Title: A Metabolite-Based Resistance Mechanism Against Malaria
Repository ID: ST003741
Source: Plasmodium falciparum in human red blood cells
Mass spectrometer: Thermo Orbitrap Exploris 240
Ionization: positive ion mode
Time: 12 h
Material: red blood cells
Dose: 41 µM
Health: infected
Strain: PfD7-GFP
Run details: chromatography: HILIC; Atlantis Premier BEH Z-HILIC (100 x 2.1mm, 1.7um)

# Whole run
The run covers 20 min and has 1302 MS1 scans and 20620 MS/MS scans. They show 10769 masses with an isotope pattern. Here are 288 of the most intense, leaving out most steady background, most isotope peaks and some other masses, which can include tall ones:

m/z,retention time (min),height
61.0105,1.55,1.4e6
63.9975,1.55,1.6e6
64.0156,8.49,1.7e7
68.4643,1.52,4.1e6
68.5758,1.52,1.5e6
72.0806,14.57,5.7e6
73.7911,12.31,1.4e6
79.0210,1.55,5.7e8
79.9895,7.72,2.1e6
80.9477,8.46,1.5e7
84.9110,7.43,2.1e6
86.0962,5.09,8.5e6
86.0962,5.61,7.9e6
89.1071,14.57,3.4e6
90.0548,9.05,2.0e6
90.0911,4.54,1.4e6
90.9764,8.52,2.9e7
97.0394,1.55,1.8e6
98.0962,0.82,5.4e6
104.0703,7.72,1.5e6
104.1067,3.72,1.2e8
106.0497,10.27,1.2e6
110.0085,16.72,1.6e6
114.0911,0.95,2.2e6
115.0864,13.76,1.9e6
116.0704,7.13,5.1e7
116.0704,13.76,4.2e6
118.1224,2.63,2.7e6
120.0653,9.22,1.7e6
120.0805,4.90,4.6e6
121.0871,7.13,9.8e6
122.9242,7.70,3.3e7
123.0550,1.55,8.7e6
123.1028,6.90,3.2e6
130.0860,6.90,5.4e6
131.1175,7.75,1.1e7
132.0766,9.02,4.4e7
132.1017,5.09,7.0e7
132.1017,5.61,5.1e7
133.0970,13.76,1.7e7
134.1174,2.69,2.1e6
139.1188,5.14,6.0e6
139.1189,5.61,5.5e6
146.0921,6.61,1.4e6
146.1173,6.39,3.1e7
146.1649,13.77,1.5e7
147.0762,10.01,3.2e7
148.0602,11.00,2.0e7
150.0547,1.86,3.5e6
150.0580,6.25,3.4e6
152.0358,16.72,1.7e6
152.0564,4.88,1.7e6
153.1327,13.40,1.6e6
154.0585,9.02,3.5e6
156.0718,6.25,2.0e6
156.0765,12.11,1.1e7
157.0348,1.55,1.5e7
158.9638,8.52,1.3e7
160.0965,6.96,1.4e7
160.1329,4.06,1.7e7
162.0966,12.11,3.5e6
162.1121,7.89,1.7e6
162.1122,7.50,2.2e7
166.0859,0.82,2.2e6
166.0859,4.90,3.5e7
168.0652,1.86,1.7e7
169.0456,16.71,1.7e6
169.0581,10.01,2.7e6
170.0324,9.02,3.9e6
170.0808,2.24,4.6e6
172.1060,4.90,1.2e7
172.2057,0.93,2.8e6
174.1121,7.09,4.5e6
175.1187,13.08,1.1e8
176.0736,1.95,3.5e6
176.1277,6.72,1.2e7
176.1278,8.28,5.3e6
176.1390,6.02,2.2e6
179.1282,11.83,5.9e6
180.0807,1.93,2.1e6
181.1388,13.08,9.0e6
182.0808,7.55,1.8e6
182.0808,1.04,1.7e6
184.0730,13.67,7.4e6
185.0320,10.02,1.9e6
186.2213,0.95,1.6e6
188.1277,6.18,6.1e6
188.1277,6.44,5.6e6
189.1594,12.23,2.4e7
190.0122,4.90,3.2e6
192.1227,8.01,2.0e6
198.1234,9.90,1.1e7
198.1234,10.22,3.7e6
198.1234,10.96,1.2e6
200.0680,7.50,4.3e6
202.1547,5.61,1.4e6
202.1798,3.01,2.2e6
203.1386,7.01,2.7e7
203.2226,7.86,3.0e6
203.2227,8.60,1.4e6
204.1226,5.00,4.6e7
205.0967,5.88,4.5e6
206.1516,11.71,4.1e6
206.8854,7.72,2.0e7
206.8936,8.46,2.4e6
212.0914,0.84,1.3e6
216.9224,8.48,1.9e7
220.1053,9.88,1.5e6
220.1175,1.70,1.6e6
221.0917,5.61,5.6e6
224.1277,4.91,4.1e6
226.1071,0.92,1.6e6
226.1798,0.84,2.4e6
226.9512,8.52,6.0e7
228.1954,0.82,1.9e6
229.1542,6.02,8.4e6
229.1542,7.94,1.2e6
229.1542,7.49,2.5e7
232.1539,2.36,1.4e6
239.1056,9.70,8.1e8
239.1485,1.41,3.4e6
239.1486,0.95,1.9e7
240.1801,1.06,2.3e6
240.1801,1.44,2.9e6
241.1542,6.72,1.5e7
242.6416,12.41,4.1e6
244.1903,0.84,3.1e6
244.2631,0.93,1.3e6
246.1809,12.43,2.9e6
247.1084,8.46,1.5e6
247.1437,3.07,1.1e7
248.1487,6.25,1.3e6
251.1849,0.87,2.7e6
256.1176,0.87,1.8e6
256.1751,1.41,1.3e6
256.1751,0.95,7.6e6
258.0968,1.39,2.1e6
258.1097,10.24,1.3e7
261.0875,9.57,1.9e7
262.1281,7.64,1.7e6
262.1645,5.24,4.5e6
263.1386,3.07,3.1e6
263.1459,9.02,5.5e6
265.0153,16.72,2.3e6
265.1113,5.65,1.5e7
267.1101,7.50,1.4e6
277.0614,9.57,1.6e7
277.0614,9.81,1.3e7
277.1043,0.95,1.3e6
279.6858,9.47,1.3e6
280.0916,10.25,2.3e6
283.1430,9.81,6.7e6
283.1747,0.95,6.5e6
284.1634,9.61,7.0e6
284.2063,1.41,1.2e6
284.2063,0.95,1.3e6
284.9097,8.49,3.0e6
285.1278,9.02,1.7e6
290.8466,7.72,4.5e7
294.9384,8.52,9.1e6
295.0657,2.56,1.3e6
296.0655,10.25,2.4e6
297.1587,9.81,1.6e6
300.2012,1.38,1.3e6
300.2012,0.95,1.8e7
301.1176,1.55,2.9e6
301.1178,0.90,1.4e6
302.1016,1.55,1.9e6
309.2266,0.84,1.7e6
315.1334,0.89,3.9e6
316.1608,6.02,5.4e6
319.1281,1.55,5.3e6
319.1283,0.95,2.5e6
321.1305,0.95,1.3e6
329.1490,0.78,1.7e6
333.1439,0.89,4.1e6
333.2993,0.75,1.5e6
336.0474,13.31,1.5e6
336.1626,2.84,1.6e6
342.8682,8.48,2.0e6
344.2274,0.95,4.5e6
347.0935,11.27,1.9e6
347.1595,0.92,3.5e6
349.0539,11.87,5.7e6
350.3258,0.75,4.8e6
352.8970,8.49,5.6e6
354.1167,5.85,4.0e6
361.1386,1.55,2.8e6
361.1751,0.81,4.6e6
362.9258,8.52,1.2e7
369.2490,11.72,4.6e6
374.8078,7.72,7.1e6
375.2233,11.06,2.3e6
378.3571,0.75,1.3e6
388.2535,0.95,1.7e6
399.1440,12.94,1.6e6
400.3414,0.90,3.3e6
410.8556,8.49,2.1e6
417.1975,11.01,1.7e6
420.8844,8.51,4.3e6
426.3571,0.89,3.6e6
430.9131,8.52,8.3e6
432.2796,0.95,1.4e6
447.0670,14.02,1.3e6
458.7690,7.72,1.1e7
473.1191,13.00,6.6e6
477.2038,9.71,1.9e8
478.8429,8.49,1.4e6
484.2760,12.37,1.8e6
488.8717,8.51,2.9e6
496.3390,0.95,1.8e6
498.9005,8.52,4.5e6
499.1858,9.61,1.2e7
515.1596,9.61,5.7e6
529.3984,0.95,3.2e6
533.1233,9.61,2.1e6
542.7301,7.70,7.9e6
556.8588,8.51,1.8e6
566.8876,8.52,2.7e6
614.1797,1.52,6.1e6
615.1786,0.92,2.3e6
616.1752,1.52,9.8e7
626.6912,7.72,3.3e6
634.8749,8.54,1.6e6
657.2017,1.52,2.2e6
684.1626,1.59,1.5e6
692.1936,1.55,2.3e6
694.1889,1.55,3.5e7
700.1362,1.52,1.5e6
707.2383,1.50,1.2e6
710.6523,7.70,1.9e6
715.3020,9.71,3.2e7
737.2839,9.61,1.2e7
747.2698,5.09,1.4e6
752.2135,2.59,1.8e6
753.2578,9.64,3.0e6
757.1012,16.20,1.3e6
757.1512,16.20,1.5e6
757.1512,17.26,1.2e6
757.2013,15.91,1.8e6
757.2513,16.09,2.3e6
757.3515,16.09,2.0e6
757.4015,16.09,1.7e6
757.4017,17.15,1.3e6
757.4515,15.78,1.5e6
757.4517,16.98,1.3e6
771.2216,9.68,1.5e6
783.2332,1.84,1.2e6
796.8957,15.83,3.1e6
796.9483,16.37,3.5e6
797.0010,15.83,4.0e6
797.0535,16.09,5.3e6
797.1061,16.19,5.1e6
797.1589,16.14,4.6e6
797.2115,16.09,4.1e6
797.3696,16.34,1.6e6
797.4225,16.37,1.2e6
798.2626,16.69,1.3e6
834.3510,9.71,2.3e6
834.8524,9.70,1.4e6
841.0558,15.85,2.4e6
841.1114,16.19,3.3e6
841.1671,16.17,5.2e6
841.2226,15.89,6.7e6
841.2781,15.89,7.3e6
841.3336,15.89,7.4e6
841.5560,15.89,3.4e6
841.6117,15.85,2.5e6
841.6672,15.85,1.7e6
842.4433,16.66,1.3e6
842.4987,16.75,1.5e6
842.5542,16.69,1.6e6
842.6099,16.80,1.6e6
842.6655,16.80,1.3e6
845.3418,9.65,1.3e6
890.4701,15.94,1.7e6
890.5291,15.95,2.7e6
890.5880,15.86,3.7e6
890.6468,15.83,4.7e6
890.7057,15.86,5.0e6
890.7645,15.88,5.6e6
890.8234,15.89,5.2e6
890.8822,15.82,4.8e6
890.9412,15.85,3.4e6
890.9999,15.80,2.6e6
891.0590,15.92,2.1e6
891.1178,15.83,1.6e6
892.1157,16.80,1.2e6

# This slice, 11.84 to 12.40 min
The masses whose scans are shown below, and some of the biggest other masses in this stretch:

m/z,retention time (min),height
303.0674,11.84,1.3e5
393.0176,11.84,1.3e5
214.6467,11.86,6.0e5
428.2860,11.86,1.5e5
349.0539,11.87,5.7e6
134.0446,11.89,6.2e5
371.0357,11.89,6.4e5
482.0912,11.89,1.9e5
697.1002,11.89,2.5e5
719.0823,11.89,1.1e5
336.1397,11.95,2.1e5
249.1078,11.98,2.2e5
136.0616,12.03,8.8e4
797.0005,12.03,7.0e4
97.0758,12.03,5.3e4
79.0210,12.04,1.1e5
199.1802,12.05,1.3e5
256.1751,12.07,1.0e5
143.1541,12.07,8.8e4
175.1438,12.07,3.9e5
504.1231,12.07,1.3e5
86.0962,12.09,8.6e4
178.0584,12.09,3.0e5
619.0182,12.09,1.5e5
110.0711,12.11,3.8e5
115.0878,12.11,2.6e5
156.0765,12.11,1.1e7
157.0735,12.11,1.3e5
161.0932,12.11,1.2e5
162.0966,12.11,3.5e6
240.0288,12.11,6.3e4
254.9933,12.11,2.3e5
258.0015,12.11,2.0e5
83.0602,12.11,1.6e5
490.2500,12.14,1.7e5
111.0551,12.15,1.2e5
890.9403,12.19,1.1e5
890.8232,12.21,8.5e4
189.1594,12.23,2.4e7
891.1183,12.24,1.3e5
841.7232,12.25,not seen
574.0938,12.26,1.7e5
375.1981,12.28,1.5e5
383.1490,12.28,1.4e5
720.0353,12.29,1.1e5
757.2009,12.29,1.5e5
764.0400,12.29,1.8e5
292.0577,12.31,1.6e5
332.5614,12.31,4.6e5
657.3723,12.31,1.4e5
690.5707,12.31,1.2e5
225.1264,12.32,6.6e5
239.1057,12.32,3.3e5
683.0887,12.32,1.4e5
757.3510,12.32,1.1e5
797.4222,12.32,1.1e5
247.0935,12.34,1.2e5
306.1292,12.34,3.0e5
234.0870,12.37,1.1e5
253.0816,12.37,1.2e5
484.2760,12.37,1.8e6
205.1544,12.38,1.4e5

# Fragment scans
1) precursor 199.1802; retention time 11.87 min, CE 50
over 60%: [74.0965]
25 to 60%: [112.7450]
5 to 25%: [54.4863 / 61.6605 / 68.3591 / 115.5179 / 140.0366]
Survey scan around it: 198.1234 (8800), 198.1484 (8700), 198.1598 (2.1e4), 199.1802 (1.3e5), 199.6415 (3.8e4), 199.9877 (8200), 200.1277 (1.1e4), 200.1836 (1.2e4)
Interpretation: Ion formula C11H23N2O+; adduct and structure open. A better scan would help confirm this. Much of the strong signal is not assigned to this ion.

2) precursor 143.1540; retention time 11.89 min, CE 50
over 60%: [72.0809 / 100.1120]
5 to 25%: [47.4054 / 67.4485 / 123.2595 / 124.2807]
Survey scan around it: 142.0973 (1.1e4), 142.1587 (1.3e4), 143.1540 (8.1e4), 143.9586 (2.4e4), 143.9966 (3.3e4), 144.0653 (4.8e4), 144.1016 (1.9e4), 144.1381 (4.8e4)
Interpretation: Ion formula C8H19N2+; adduct and structure open. (p = 1.00).
Fragment ions: 72.0809 C4H10N+ (C4H9N lost); 100.1120 C6H14N+ (C2H5N lost)

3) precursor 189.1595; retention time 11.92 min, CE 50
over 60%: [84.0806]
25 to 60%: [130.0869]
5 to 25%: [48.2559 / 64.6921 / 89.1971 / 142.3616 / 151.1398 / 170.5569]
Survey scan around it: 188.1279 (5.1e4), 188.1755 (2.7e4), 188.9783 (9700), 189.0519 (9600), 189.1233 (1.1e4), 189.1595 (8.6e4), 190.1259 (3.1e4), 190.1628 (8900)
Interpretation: Ion formula C9H21N2O2+; adduct and structure open. (p = 1.00).
Fragment ions: 84.0806 C5H10N+; 130.0869 C6H12NO2+ (C3H9N lost)

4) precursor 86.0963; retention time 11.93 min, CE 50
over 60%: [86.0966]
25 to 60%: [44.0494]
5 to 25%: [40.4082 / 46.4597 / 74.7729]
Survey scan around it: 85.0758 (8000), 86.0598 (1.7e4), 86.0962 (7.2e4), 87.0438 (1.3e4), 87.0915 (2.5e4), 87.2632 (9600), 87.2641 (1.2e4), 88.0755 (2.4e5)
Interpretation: Ion formula C5H12N+; adduct and structure open. A better scan would help confirm this.

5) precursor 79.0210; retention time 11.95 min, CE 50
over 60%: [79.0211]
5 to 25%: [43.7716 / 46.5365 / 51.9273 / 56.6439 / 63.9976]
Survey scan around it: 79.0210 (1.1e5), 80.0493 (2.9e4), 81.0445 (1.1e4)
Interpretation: Ion formula C2H7OS+; adduct and structure open. A better scan would help confirm this.

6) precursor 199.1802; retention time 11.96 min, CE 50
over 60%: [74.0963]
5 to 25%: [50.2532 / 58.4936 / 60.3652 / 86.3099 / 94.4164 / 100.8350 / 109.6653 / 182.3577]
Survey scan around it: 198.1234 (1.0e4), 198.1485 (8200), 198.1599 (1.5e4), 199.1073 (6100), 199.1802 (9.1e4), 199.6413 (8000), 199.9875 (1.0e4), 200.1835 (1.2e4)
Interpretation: Ion formula C11H23N2O+; adduct and structure open. A better scan would help confirm this. Much of the strong signal is not assigned to this ion.

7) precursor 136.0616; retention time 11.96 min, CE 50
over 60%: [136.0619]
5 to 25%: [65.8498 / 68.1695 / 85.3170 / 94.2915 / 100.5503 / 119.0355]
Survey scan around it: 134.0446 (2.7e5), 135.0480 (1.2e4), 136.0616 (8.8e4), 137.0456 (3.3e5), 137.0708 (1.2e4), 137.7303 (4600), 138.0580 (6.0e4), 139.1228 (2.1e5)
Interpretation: Ion formula C5H6N5+; adduct and structure open. A better scan would help confirm this.

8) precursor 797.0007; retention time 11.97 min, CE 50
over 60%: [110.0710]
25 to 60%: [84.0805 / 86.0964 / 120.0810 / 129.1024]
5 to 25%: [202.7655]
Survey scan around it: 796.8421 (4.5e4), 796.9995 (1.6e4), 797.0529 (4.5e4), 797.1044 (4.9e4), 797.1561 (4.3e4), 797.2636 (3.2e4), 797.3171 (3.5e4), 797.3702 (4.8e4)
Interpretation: By mass alone: 129.1024 C6H13N2O+, 120.0810 C8H10N+, 110.0710 C5H8N3+, 86.0964 C5H12N+, 84.0805 C5H10N+. Commonly read as 120.0810 (phenylalanine immonium), 110.0710 (histidine immonium), 86.0964 (leucine or isoleucine immonium), though other structures fit. The spectrum may be mixed.

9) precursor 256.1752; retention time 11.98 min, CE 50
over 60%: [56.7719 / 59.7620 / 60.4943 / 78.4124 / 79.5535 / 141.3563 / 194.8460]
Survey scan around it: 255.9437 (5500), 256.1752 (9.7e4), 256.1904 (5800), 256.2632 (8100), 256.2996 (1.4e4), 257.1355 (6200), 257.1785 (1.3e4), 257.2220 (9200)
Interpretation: Best ion formula, uncertain: C10H26NO6+. This ion alone may not settle the call. Much of the strong signal is not assigned to this ion.

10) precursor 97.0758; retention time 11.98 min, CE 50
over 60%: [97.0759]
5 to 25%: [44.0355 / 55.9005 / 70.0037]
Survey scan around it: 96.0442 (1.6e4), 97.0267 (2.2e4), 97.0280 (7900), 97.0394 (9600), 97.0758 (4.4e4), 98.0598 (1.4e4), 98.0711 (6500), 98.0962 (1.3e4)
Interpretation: Ion formula C5H9N2+; adduct and structure open. A better scan would help confirm this.

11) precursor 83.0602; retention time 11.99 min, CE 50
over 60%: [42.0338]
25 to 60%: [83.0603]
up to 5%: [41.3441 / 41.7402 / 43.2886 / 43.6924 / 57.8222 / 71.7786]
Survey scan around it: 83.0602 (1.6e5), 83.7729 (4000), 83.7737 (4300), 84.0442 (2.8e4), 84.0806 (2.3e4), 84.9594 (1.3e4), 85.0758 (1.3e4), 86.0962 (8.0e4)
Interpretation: Ion formula C4H7N2+; adduct and structure open. A better scan would help confirm this. (p = 0.96).
Fragment ions: 42.0338 C2H4N+ (C2H3N lost); 83.0603 C4H7N2+ precursor

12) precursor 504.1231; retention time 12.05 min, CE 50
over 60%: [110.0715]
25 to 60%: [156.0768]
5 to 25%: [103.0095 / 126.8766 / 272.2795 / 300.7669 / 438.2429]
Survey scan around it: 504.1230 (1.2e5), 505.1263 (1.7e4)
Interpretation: By mass alone: 156.0768 C6H10N3O2+, 110.0715 C5H8N3+. Commonly read as 110.0715 (histidine immonium), though other structures fit.

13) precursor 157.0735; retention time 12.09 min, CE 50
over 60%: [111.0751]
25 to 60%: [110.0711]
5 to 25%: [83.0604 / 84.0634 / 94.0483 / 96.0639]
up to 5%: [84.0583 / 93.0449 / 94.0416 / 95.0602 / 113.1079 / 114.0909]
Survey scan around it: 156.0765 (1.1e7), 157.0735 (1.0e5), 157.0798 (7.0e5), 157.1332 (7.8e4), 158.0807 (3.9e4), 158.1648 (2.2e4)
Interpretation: By mass alone: 110.0711 C5H8N3+, 83.0604 C4H7N2+. Commonly read as 110.0711 (histidine immonium), though other structures fit. The spectrum may be mixed.

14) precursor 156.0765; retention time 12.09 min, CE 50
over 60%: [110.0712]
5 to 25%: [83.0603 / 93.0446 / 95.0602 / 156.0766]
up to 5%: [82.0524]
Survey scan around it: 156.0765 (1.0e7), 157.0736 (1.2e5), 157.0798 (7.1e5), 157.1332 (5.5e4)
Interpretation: histidine, C6H9N3O2, [M+H]+, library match (level 2). SMILES NC(Cc1cnc[nH]1)C(=O)O Stereochemistry is not determined. Class: Carboxylic acids and derivatives.
Fragment ions: 83.0603 C4H7N2+ (piece *Cc1cnc[nH]1); 93.0446 C5H5N2+ (CH5NO2 lost); 95.0602 C5H7N2+ (CH3NO2 lost); 110.0712 C5H8N3+ histidine immonium; 156.0766 C6H10N3O2+ precursor

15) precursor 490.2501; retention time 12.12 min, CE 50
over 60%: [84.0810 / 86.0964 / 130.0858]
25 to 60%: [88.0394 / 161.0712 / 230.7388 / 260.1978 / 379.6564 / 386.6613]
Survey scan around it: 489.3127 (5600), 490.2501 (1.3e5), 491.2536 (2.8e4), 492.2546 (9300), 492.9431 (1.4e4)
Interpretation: C20H36N5O9+; most likely C20H35N5O9 as [M+H]+. No structure assigned. (p = 0.92). Class: Polypeptides.
Ranked candidates for C20H35N5O9 [M+H]+: CC(C)CC(NC(=O)C(CC(=O)O)NC(=O)C(N)CC(=O)O)C(=O)NC(CCCCN)C(=O)O (in silico): 0.06; CCC(C)C(NC(=O)C(CC(=O)O)NC(=O)C(N)CC(=O)O)C(=O)NC(CCCCN)C(=O)O (in silico): 0.04; none of these: 0.90
Fragment ions: 84.0810 C5H10N+; 86.0964 C5H12N+; 88.0394 C3H6NO2+; 130.0858 C6H12NO2+; 161.0712 C9H9N2O+

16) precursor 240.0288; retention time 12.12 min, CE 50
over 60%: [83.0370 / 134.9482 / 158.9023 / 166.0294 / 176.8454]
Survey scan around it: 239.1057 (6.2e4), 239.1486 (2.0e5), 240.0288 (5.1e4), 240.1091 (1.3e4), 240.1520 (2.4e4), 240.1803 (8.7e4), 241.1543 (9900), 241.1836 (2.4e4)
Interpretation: Best ion formula, uncertain: C13H6NO4+. A better scan would help confirm this. Much of the strong signal is not assigned to this ion. The spectrum may be mixed.

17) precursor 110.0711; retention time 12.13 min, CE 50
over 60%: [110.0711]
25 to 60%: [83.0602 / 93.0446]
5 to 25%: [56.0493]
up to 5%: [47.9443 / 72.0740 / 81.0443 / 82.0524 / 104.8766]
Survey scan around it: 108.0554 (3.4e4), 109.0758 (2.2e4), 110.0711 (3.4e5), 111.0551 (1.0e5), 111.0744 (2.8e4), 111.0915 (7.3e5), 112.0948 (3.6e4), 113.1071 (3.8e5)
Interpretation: Comes out with scan 14, which has this ion among its fragments, so it may be a piece broken off in the ion source. Going by this scan only: Ion formula C5H8N3+; adduct and structure open. Possibly formed in the source. (p = 1.00).
Fragment ions: 56.0493 C3H6N+ (C2H2N2 lost); 81.0443 C4H5N2+ (CH3N lost); 83.0602 C4H7N2+ (HCN lost); 93.0446 C5H5N2+ (NH3 lost); 110.0711 C5H8N3+ precursor

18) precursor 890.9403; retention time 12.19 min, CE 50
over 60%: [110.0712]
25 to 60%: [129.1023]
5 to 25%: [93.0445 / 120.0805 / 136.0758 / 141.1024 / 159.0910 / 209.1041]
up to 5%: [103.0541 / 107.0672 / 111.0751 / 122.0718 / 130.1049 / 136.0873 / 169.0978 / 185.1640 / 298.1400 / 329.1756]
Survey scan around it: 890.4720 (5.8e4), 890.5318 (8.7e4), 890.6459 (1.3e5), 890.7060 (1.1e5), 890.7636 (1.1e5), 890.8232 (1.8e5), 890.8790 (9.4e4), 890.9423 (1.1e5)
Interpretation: By mass alone: 141.1024 C7H13N2O+, 136.0758 C8H10NO+, 129.1023 C6H13N2O+, 120.0805 C8H10N+, 110.0712 C5H8N3+, 93.0445 C5H5N2+. Commonly read as 120.0805 (phenylalanine immonium), 110.0712 (histidine immonium), though other structures fit. The spectrum may be mixed.

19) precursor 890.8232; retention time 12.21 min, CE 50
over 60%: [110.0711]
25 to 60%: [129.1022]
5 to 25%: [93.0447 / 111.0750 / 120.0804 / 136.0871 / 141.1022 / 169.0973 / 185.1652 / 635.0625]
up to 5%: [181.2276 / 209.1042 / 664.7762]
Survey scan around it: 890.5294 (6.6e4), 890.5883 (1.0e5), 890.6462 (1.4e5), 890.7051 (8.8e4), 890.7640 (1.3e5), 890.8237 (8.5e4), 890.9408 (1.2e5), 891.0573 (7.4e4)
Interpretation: By mass alone: 169.0973 C8H13N2O2+, 141.1022 C7H13N2O+, 136.0871 C7H10N3+, 129.1022 C6H13N2O+, 120.0804 C8H10N+, 110.0711 C5H8N3+, 93.0447 C5H5N2+. Commonly read as 120.0804 (phenylalanine immonium), 110.0711 (histidine immonium), though other structures fit. The spectrum may be mixed.

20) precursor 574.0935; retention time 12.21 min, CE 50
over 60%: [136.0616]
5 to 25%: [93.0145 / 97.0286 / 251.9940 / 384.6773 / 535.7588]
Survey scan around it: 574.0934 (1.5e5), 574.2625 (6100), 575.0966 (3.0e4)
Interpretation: Best ion formula, uncertain: C16H26N5O14P2+. (p = 0.68).
Ranked candidates for C16H25N5O14P2 [M+H]+: CC1OC(OP(=O)(O)OP(=O)(O)OCC2OC(n3cnc4c(N)ncnc43)C(O)C2O)C(O)C(O)C1O: 0.20; Nc1ncnc2c1ncn2C1OC(COP(=O)(O)OP(=O)(O)C2OC(CO)C(O)C(O)C2O)C(O)C1O: 0.05; CC(OP(=O)(OCC1OC(n2cnc3c(N)ncnc32)C(O)C1O)OP(=O)(O)O)C(O)C(O)C(O)C=O: 0.03; none of these: 0.72
Fragment ions: 97.0286 C5H5O2+; 136.0616 C5H6N5+

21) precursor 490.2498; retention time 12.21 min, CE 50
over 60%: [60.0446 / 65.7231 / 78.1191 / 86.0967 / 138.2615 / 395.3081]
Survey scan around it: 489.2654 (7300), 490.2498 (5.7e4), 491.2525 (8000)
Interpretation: Ion formula C20H36N5O9+; adduct and structure open. A better scan would help confirm this. Much of the strong signal is not assigned to this ion.

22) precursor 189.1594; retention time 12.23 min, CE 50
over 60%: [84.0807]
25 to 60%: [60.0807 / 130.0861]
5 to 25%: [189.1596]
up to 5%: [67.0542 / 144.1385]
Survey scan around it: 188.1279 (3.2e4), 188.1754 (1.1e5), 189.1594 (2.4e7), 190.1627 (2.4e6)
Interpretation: Nepsilon,nepsilon,nepsilon-trimethyllysine, C9H20N2O2, [M+H]+, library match (level 2). SMILES C[N+](C)(C)CCCCC(N)C(=O)[O-] Stereochemistry is not determined. Compound class: Organic acids and derivatives > Carboxylic acids and derivatives.
Fragment ions: 60.0807 C3H10N+ protonated trimethylamine; 67.0542 C5H7+; 84.0807 C5H10N+; 130.0861 C6H12NO2+ (C3H9N lost); 144.1385 C8H18NO+ (CH3NO lost); 189.1596 C9H21N2O2+ precursor

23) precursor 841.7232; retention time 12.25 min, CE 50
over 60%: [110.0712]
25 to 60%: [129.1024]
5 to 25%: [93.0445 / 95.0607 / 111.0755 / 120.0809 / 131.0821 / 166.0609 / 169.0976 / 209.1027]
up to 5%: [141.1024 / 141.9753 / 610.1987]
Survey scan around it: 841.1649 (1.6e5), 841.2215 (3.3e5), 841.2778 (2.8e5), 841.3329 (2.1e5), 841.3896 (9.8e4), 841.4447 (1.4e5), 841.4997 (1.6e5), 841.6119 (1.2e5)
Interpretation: By mass alone: 129.1024 C6H13N2O+, 120.0809 C8H10N+, 110.0712 C5H8N3+, 95.0607 C5H7N2+, 93.0445 C5H5N2+. Commonly read as 120.0809 (phenylalanine immonium), 110.0712 (histidine immonium), though other structures fit.

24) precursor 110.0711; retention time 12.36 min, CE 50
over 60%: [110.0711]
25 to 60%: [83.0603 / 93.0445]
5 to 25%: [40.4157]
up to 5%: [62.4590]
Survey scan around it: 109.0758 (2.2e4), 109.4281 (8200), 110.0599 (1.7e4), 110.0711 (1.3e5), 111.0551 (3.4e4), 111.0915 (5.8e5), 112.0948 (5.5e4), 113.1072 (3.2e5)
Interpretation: This mass peaks at the same time as that of scan 14, whose fragments include this mass, so it may be a piece broken off in the ion source. From this scan alone: Ion formula C5H8N3+; adduct and structure open. Possibly formed in the source. (p = 1.00).
Fragment ions: 83.0603 C4H7N2+ (HCN lost); 93.0445 C5H5N2+ (NH3 lost); 110.0711 C5H8N3+ precursor

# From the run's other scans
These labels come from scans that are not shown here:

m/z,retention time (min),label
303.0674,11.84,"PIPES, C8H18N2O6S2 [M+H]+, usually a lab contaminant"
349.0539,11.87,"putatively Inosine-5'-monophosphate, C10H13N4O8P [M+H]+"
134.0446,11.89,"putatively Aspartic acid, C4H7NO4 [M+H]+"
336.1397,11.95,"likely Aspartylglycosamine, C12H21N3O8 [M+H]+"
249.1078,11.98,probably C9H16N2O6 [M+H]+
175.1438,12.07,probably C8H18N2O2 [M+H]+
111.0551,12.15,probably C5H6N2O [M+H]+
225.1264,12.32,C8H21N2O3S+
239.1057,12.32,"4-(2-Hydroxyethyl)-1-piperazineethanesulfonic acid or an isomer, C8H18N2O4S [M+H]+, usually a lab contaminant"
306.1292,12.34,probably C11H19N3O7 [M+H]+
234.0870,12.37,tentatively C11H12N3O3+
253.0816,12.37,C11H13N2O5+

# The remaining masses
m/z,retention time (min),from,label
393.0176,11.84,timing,probably [M+2Na-H]+ of the molecule that gives 349.0539 (putatively Inosine-5'-monophosphate)
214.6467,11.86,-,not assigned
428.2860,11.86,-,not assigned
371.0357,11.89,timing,probably [M+Na]+ of the molecule that gives 349.0539 (putatively Inosine-5'-monophosphate)
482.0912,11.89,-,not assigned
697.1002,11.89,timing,probably [2M+H]+ of the molecule that gives 349.0539 (putatively Inosine-5'-monophosphate)
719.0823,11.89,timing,probably [2M+Na]+ of the molecule that gives 349.0539 (putatively Inosine-5'-monophosphate)
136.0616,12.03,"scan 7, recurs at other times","probably C5H6N5+ (perhaps background, or a peak's tail)"
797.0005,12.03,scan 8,not assigned
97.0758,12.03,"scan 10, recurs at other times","probably C5H9N2+ (perhaps background, or a peak's tail)"
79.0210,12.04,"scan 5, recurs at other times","probably C2H7OS+ (perhaps background, or a peak's tail)"
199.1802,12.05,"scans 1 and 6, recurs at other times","probably C11H23N2O+ (the spectrum may be mixed) (perhaps background, or a peak's tail)"
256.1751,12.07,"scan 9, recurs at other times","tentatively C10H26NO6+ (the spectrum may be mixed) (perhaps background, or a peak's tail)"
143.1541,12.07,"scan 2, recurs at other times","C8H19N2+ (perhaps background, or a peak's tail)"
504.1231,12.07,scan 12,not assigned
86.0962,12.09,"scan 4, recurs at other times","probably C5H12N+ (perhaps background, or a peak's tail)"
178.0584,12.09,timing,probably [M+Na]+ of the molecule that gives 156.0765 (putatively histidine)
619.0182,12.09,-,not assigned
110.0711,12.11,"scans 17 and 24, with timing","C5H8N3+, probably an in-source fragment of the molecule that gives 156.0765 (putatively histidine)"
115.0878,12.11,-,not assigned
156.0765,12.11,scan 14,"putatively histidine, C6H9N3O2 [M+H]+"
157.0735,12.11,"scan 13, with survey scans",probably an isotope peak of 156.0765
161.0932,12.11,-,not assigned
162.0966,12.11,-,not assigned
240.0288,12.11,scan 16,tentatively C13H6NO4+ (the spectrum may be mixed)
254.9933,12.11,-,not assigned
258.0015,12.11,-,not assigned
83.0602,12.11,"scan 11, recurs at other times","probably C4H7N2+ (perhaps background, or a peak's tail)"
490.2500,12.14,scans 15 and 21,probably C20H35N5O9 [M+H]+
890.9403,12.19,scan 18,not assigned
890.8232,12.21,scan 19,not assigned
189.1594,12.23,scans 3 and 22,"putatively Nepsilon,nepsilon,nepsilon-trimethyllysine, C9H20N2O2 [M+H]+"
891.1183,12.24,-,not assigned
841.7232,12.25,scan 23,not assigned
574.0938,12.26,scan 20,tentatively C16H26N5O14P2+
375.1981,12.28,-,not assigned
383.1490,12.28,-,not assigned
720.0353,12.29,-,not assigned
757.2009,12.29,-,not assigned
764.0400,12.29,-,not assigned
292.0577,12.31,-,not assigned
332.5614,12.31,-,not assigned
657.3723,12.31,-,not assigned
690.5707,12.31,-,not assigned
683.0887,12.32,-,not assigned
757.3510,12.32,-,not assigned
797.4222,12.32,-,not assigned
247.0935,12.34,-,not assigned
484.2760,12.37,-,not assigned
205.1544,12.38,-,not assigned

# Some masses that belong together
- At 11.87 min, 5 masses probably come from one molecule, putatively Inosine-5'-monophosphate (C10H13N4O8P): 349.0539 [M+H]+, 371.0357 [M+Na]+, 393.0176 [M+2Na-H]+, 697.1002 [2M+H]+ and 719.0823 [2M+Na]+.
- At 12.11 min, 3 masses probably come from one molecule, putatively histidine (C6H9N3O2): 156.0765 [M+H]+, 178.0584 [M+Na]+ and 110.0711 fragment.